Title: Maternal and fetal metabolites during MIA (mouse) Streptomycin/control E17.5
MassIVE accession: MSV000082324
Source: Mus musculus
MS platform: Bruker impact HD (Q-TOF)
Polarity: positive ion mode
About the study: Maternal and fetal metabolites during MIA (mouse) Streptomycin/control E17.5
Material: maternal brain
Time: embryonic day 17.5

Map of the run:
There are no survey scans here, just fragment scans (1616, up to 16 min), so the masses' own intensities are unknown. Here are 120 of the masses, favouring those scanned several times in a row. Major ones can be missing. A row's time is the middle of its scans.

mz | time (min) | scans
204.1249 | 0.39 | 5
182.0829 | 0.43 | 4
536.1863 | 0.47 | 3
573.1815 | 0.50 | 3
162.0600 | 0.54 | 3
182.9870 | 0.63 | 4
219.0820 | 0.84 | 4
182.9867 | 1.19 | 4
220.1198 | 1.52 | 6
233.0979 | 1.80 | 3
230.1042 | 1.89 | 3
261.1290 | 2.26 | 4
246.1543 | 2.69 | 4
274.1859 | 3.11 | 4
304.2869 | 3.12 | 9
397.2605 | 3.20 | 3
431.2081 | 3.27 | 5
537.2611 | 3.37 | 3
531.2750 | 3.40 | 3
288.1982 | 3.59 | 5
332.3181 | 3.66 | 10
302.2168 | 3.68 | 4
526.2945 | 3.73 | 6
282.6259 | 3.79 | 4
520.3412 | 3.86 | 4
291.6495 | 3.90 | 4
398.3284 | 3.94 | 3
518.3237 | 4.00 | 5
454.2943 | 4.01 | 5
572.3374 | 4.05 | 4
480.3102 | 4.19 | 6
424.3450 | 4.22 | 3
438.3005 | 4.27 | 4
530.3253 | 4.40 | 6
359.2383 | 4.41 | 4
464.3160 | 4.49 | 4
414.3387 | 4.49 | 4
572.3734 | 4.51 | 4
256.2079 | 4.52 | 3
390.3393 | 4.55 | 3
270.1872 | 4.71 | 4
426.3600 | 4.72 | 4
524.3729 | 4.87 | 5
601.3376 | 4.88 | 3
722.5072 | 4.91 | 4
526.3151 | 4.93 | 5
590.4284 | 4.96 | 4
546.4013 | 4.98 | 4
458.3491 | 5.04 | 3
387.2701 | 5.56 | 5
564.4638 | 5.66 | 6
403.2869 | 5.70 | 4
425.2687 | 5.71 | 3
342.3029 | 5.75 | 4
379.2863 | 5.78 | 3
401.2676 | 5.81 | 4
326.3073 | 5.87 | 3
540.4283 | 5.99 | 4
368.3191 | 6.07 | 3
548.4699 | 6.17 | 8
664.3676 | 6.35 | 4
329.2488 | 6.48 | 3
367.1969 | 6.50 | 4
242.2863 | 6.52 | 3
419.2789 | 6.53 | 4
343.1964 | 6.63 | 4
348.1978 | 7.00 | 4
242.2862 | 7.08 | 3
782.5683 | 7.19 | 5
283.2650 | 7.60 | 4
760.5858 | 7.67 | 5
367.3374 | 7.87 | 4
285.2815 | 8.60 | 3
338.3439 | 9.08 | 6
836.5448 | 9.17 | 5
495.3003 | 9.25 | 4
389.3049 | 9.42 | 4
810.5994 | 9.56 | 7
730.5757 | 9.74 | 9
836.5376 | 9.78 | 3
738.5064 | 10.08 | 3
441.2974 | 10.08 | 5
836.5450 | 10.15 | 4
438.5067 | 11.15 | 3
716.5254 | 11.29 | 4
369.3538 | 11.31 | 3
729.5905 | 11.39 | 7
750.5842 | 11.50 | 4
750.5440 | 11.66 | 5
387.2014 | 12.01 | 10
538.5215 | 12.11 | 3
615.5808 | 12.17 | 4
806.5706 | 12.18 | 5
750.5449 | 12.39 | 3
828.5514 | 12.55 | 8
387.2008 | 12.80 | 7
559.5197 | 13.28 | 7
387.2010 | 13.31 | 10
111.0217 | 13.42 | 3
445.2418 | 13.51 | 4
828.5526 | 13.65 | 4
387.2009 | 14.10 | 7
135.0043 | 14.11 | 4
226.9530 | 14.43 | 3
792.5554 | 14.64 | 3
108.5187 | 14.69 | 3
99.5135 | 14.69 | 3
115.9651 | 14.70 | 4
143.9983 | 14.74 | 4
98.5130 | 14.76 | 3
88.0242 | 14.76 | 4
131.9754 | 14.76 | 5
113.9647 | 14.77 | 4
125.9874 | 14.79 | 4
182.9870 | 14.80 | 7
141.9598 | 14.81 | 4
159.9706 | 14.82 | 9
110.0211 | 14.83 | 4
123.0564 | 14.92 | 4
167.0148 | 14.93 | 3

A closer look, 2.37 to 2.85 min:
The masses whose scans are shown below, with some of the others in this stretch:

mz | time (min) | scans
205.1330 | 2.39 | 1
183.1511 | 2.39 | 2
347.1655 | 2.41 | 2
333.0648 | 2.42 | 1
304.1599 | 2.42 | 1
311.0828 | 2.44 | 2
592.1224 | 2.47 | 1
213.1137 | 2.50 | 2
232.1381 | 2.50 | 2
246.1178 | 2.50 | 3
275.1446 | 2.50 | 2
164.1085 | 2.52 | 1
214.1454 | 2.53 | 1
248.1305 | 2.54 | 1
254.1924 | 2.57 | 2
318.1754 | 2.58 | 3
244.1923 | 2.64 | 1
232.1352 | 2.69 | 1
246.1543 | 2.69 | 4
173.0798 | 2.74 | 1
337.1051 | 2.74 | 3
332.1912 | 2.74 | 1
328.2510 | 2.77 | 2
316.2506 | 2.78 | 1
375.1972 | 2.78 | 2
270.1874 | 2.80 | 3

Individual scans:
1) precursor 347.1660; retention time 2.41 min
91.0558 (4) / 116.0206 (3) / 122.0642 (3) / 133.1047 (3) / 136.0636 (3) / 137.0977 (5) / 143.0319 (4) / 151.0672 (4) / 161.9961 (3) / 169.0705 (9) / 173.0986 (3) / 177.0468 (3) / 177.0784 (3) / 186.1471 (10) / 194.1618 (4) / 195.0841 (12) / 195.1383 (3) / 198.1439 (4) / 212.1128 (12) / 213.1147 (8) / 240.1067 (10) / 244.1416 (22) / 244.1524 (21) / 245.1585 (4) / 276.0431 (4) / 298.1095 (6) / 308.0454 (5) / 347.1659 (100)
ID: By mass alone: 91.0558 C7H7+. Possible markers: 91.0558 (benzyl or tropylium).

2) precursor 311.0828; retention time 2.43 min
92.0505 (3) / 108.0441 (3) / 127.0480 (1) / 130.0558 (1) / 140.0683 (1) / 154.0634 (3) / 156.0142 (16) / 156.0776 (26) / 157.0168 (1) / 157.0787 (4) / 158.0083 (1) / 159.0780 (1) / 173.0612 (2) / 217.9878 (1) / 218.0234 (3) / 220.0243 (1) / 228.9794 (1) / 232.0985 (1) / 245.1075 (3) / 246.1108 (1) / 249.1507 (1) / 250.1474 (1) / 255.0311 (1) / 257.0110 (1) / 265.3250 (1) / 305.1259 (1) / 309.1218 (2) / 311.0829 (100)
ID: [M+H]+ of C12H14N4O4S: Sulfadimethoxine, COc1cc(NS(=O)(=O)c2ccc(N)cc2)nc(OC)n1, or an isomer much like it. Confidence 0.95. Likely class: Benzene and substituted derivatives.
Annotated peaks: 92.0505 C6H6N+ | 156.0776 C6H10N3O2+ loss of C6H5NO2S | 311.0829 precursor
Structure candidates for C12H14N4O4S [M+H]+, most likely first: Sulfadimethoxine, COc1cc(NS(=O)(=O)c2ccc(N)cc2)nc(OC)n1, p=38% | sulphamoprine, COc1cc(OC)nc(NS(=O)(=O)c2ccc(N)cc2)n1, p=9% | Sulfadoxine, COc1ncnc(NS(=O)(=O)c2ccc(N)cc2)c1OC, p=5% | none of these, p=48%

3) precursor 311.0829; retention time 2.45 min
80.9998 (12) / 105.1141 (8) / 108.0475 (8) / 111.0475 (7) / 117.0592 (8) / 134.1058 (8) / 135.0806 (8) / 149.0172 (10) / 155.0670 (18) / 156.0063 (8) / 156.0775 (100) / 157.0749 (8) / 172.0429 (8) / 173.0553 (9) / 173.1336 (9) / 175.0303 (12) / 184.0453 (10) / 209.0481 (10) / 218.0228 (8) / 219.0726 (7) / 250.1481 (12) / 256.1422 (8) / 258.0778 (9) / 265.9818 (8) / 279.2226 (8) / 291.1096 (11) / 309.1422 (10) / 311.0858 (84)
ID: [M+H]+ of C12H14N4O4S; best candidate, uncertain: Sulfadimethoxine, COc1cc(NS(=O)(=O)c2ccc(N)cc2)nc(OC)n1. Confidence 0.56.
Annotated peaks: 80.9998 CH5O2S+ | 135.0806 C9H11O+ loss of C3H4N4O3S | 149.0172 C7H5N2S+ loss of C5H10N2O4 | 156.0063 C4H2N3O4+ loss of C8H13NS | 156.0775 C6H10N3O2+ loss of C6H5NO2S | 175.0303 C4H7N4O2S+ loss of C8H8O2 | 184.0453 C8H10NO2S+ loss of C4H5N3O2 | 219.0726 C10H11N4S+ loss of C2H4O4 | 311.0858 precursor
Structure candidates for C12H14N4O4S [M+H]+, most likely first: Sulfadimethoxine, COc1cc(NS(=O)(=O)c2ccc(N)cc2)nc(OC)n1, p=56% | Sulfadoxine, COc1ncnc(NS(=O)(=O)c2ccc(N)cc2)c1OC, p=11% | sulphamoprine, COc1cc(OC)nc(NS(=O)(=O)c2ccc(N)cc2)n1, p=6% | none of these, p=27%

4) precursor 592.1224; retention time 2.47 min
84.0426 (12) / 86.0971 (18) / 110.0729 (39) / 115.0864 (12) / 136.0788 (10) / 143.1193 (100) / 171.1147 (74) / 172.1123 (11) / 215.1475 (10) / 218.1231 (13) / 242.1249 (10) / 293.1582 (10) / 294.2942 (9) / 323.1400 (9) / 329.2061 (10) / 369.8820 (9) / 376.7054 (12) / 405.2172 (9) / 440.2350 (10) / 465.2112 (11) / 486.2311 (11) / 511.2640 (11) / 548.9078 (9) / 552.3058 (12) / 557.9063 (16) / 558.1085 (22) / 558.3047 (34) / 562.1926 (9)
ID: By mass alone: 115.0864 C5H11N2O+, 86.0971 C5H12N+. Possible markers: 86.0971 (leucine or isoleucine immonium).

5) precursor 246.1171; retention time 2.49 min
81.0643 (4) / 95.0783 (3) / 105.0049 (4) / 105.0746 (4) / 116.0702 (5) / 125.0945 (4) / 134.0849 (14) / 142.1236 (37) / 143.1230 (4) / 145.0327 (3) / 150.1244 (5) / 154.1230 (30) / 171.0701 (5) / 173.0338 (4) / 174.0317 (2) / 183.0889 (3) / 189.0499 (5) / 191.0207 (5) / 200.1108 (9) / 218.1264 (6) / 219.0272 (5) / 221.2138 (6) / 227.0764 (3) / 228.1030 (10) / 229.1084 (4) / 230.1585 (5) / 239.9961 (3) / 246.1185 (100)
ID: By mass alone: 150.1244 C5H16N3O2+, 116.0702 C5H10NO2+.

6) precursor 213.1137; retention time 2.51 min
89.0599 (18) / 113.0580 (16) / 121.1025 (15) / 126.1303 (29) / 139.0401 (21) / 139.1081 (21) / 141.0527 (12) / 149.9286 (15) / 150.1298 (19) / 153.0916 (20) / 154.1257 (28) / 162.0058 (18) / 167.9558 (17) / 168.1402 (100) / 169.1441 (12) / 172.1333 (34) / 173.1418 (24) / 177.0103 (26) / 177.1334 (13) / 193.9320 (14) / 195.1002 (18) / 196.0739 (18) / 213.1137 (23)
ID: By mass alone: 150.1298 C10H16N+, 121.1025 C9H13+, 89.0599 C4H9O2+. Possible markers: 89.0599 (polyethylene glycol unit).

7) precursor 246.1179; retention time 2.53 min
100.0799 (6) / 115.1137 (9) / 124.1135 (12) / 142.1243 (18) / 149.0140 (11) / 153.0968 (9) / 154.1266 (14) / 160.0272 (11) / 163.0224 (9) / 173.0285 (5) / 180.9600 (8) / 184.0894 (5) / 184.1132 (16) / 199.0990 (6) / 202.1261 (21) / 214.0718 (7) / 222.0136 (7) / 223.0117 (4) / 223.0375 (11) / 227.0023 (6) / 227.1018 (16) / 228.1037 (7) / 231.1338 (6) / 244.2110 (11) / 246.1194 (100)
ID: By mass alone: 124.1135 C8H14N+, 115.1137 C7H15O+.

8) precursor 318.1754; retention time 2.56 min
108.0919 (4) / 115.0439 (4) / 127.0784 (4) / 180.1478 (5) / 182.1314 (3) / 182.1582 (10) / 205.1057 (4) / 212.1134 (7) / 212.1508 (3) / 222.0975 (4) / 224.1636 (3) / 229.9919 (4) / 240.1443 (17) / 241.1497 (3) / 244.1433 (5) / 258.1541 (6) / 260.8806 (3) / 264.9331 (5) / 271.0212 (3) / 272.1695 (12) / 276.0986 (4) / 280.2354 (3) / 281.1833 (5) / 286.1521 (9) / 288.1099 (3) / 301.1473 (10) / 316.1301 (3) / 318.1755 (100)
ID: Precursor loses CH4O to 286.1521, CH2O2 to 272.1695, C2H4O2 to 258.1541. Candidate ion formulas, none certain: C15H28NO4S+ 0.16.

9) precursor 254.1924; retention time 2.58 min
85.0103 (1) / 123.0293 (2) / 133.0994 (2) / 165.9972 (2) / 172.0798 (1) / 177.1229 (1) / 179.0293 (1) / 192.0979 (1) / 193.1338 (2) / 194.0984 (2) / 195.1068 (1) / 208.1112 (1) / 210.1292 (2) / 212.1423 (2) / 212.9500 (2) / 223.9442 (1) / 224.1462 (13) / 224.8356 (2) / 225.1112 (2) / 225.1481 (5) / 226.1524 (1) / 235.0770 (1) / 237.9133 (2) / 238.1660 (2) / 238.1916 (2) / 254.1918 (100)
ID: Ion formula probably C18H24N+. This scan alone may not settle the call.

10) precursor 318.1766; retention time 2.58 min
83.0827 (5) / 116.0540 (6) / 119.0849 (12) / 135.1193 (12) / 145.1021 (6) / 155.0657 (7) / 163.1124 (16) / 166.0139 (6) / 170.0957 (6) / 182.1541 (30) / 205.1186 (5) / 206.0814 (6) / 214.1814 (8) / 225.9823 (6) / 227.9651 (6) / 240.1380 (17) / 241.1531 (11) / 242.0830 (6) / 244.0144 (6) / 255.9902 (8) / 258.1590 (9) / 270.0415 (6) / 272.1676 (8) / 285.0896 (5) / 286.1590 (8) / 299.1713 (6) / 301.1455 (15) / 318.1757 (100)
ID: By mass alone: 135.1193 C10H15+.

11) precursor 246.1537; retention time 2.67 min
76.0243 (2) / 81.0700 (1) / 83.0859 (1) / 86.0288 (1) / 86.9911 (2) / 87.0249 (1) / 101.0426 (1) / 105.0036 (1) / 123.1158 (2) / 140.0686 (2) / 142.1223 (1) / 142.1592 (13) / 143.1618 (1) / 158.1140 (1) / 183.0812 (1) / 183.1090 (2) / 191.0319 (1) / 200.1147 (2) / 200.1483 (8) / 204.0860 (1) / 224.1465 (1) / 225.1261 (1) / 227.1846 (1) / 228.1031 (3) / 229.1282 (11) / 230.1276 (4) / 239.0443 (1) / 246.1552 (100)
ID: [M+H]+ of C12H23NO2S; best candidate, uncertain: 2-octyl-1,3-thiazolidine-4-carboxylic acid, CCCCCCCCC1NC(C(=O)O)CS1. Confidence 0.64. Likely class: Carboxylic acids and derivatives. This scan alone may not settle the call.
Annotated peaks: 81.0700 C6H9+ loss of C6H15NO2S | 83.0859 C6H11+ loss of C6H13NO2S | 86.9911 C3H3OS+ loss of C9H21NO | 101.0426 C5H9S+ loss of C7H15NO2 | 142.1592 C9H20N+ loss of C3H4O2S | 200.1483 C11H22NS+ loss of CH2O2 | 229.1282 C12H21O2S+ loss of NH3 | 246.1552 precursor
Structure candidates for C12H23NO2S [M+H]+, most likely first: 2-octyl-1,3-thiazolidine-4-carboxylic acid, CCCCCCCCC1NC(C(=O)O)CS1, p=64% | none of these, p=36%

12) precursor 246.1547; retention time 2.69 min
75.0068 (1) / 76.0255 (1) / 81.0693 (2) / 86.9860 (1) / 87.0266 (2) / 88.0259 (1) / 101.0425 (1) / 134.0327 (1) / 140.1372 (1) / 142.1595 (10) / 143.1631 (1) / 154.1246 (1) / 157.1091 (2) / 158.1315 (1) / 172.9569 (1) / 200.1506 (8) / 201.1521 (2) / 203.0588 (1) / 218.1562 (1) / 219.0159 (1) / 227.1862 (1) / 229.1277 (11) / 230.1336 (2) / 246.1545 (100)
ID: [M+H]+ of C12H23NO2S; best candidate, uncertain: 2-octyl-1,3-thiazolidine-4-carboxylic acid, CCCCCCCCC1NC(C(=O)O)CS1. This scan alone may not settle the call. Confidence 0.60.
Annotated peaks: 81.0693 C6H9+ loss of C6H15NO2S | 87.0266 C4H7S+ loss of C8H17NO2 | 101.0425 C5H9S+ loss of C7H15NO2 | 142.1595 C9H20N+ loss of C3H4O2S | 154.1246 C9H16NO+ loss of C3H8OS | 229.1277 C12H21O2S+ loss of NH3 | 246.1545 precursor
Structure candidates for C12H23NO2S [M+H]+, most likely first: 2-octyl-1,3-thiazolidine-4-carboxylic acid, CCCCCCCCC1NC(C(=O)O)CS1, p=60% | none of these, p=40%

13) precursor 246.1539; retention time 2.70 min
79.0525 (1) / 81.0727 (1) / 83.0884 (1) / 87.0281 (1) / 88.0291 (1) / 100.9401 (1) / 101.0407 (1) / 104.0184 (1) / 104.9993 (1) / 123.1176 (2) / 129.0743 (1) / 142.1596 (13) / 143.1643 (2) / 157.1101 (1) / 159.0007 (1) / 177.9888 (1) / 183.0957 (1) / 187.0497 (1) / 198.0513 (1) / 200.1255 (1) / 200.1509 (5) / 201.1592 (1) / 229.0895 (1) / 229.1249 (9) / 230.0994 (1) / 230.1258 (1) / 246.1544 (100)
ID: The ion is C12H24NO2S+. This scan alone may not settle the call.

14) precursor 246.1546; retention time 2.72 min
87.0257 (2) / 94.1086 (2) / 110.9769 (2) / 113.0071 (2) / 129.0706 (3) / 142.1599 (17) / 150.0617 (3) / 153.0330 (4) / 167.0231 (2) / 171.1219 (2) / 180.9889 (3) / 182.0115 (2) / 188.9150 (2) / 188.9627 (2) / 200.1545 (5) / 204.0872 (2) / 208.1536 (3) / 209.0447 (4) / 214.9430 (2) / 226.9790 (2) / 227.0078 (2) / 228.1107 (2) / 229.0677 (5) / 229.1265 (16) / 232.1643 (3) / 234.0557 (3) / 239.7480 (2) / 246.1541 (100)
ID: Ion formula probably C12H24NO2S+. This scan alone may not settle the call.

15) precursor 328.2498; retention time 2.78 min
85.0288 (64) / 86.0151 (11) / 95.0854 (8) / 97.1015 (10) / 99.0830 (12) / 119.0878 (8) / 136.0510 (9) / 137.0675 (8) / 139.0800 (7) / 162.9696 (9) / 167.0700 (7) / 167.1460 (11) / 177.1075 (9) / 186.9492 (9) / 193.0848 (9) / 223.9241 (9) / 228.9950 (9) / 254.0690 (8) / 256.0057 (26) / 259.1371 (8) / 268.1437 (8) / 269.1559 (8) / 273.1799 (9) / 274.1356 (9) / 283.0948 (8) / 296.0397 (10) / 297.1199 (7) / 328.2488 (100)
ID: Ion formula probably C18H34NO4+.

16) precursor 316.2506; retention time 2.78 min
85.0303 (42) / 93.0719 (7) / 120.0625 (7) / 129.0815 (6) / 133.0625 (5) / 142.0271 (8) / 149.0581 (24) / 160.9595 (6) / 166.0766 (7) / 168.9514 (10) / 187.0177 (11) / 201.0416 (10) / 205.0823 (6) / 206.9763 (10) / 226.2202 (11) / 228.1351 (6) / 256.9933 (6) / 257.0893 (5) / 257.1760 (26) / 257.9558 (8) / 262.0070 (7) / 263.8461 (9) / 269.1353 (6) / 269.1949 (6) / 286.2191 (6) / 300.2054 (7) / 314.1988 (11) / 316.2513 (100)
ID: Ion formula probably C17H34NO4+.

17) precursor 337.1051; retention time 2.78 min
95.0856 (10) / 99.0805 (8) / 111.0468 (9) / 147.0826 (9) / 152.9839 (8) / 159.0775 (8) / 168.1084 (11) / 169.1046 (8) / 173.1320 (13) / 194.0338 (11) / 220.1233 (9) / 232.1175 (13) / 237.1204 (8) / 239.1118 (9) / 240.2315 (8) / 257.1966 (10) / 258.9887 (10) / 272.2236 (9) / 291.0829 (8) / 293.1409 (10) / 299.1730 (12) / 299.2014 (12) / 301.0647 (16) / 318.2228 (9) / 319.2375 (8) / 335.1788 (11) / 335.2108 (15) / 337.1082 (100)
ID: Ion formula probably C18H18NaO5+.

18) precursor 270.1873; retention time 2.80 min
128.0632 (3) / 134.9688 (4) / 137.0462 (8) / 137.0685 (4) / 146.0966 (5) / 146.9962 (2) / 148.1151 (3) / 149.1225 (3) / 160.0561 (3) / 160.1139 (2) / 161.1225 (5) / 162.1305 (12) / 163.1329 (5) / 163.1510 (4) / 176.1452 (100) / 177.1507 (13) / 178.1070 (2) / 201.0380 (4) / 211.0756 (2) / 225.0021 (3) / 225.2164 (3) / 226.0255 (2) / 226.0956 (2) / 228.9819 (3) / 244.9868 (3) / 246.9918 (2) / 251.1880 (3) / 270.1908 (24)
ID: Candidate ion formulas, none certain: C18H24NO+ 0.79. If right, neutral C18H23NO, [M+H]+. Assuming C18H24NO+: peaks explained: 176.1452 C12H18N+, 162.1305 C11H16N+, 146.0966 C10H12N+.

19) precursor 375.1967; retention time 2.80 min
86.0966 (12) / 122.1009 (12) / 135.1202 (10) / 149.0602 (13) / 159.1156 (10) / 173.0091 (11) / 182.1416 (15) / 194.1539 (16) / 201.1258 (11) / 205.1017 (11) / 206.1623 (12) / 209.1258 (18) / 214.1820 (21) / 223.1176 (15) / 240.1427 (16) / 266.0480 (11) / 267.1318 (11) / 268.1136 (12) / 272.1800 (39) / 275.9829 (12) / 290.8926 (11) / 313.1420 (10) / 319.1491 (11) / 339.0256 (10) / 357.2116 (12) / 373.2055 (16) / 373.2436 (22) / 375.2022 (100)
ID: By mass alone: 86.0966 C5H12N+. Possible markers: 86.0966 (leucine or isoleucine immonium).

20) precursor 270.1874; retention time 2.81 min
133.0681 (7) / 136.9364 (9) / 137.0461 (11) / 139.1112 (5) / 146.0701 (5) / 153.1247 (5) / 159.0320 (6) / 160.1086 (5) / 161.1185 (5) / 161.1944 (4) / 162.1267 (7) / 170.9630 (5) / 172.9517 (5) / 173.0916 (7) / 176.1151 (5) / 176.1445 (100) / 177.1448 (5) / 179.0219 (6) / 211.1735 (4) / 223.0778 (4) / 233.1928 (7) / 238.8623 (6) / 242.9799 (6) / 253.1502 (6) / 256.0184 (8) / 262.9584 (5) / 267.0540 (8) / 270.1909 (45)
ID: Ion formula probably C18H24NO+. Confidence 0.53.
Annotated peaks: 176.1445 C12H18N+ loss of C6H6O

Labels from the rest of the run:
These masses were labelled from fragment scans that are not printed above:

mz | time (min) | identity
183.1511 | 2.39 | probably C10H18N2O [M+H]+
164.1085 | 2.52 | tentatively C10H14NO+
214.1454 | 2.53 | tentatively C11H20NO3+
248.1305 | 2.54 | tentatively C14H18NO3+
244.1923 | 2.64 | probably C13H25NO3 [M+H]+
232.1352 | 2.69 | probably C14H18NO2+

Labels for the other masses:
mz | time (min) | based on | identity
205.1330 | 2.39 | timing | probably [M+Na]+ of the molecule that gives 183.1511 (C10H18N2O)
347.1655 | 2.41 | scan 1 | unknown
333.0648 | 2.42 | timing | probably [M+Na]+ of the molecule that gives 311.0828 (Sulfadimethoxine or an isomer), often an added standard
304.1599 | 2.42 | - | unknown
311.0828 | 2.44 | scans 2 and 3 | Sulfadimethoxine or an isomer, C12H14N4O4S [M+H]+, often an added standard
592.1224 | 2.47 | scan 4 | unknown
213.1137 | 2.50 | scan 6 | unknown
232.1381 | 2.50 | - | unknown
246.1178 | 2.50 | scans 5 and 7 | unknown
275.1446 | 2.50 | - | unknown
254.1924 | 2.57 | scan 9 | tentatively C18H24N+
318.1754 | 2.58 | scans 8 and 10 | unknown
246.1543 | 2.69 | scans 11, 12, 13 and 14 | tentatively 2-octyl-1,3-thiazolidine-4-carboxylic acid, C12H23NO2S [M+H]+
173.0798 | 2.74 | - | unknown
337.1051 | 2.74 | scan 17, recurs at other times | tentatively C18H18NaO5+ (perhaps background, or a peak's tail)
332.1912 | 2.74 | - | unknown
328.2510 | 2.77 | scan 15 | tentatively C18H34NO4+
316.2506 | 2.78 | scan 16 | tentatively C17H34NO4+
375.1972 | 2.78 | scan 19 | unknown
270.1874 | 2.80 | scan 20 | tentatively C18H24NO+

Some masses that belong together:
- At 2.39 min, 2 masses probably come from one molecule, C10H18N2O: 183.1511 [M+H]+ and 205.1330 [M+Na]+.
- At 2.44 min, 2 masses probably come from one molecule, Sulfadimethoxine or an isomer (C12H14N4O4S), often an added standard: 311.0828 [M+H]+ and 333.0648 [M+Na]+.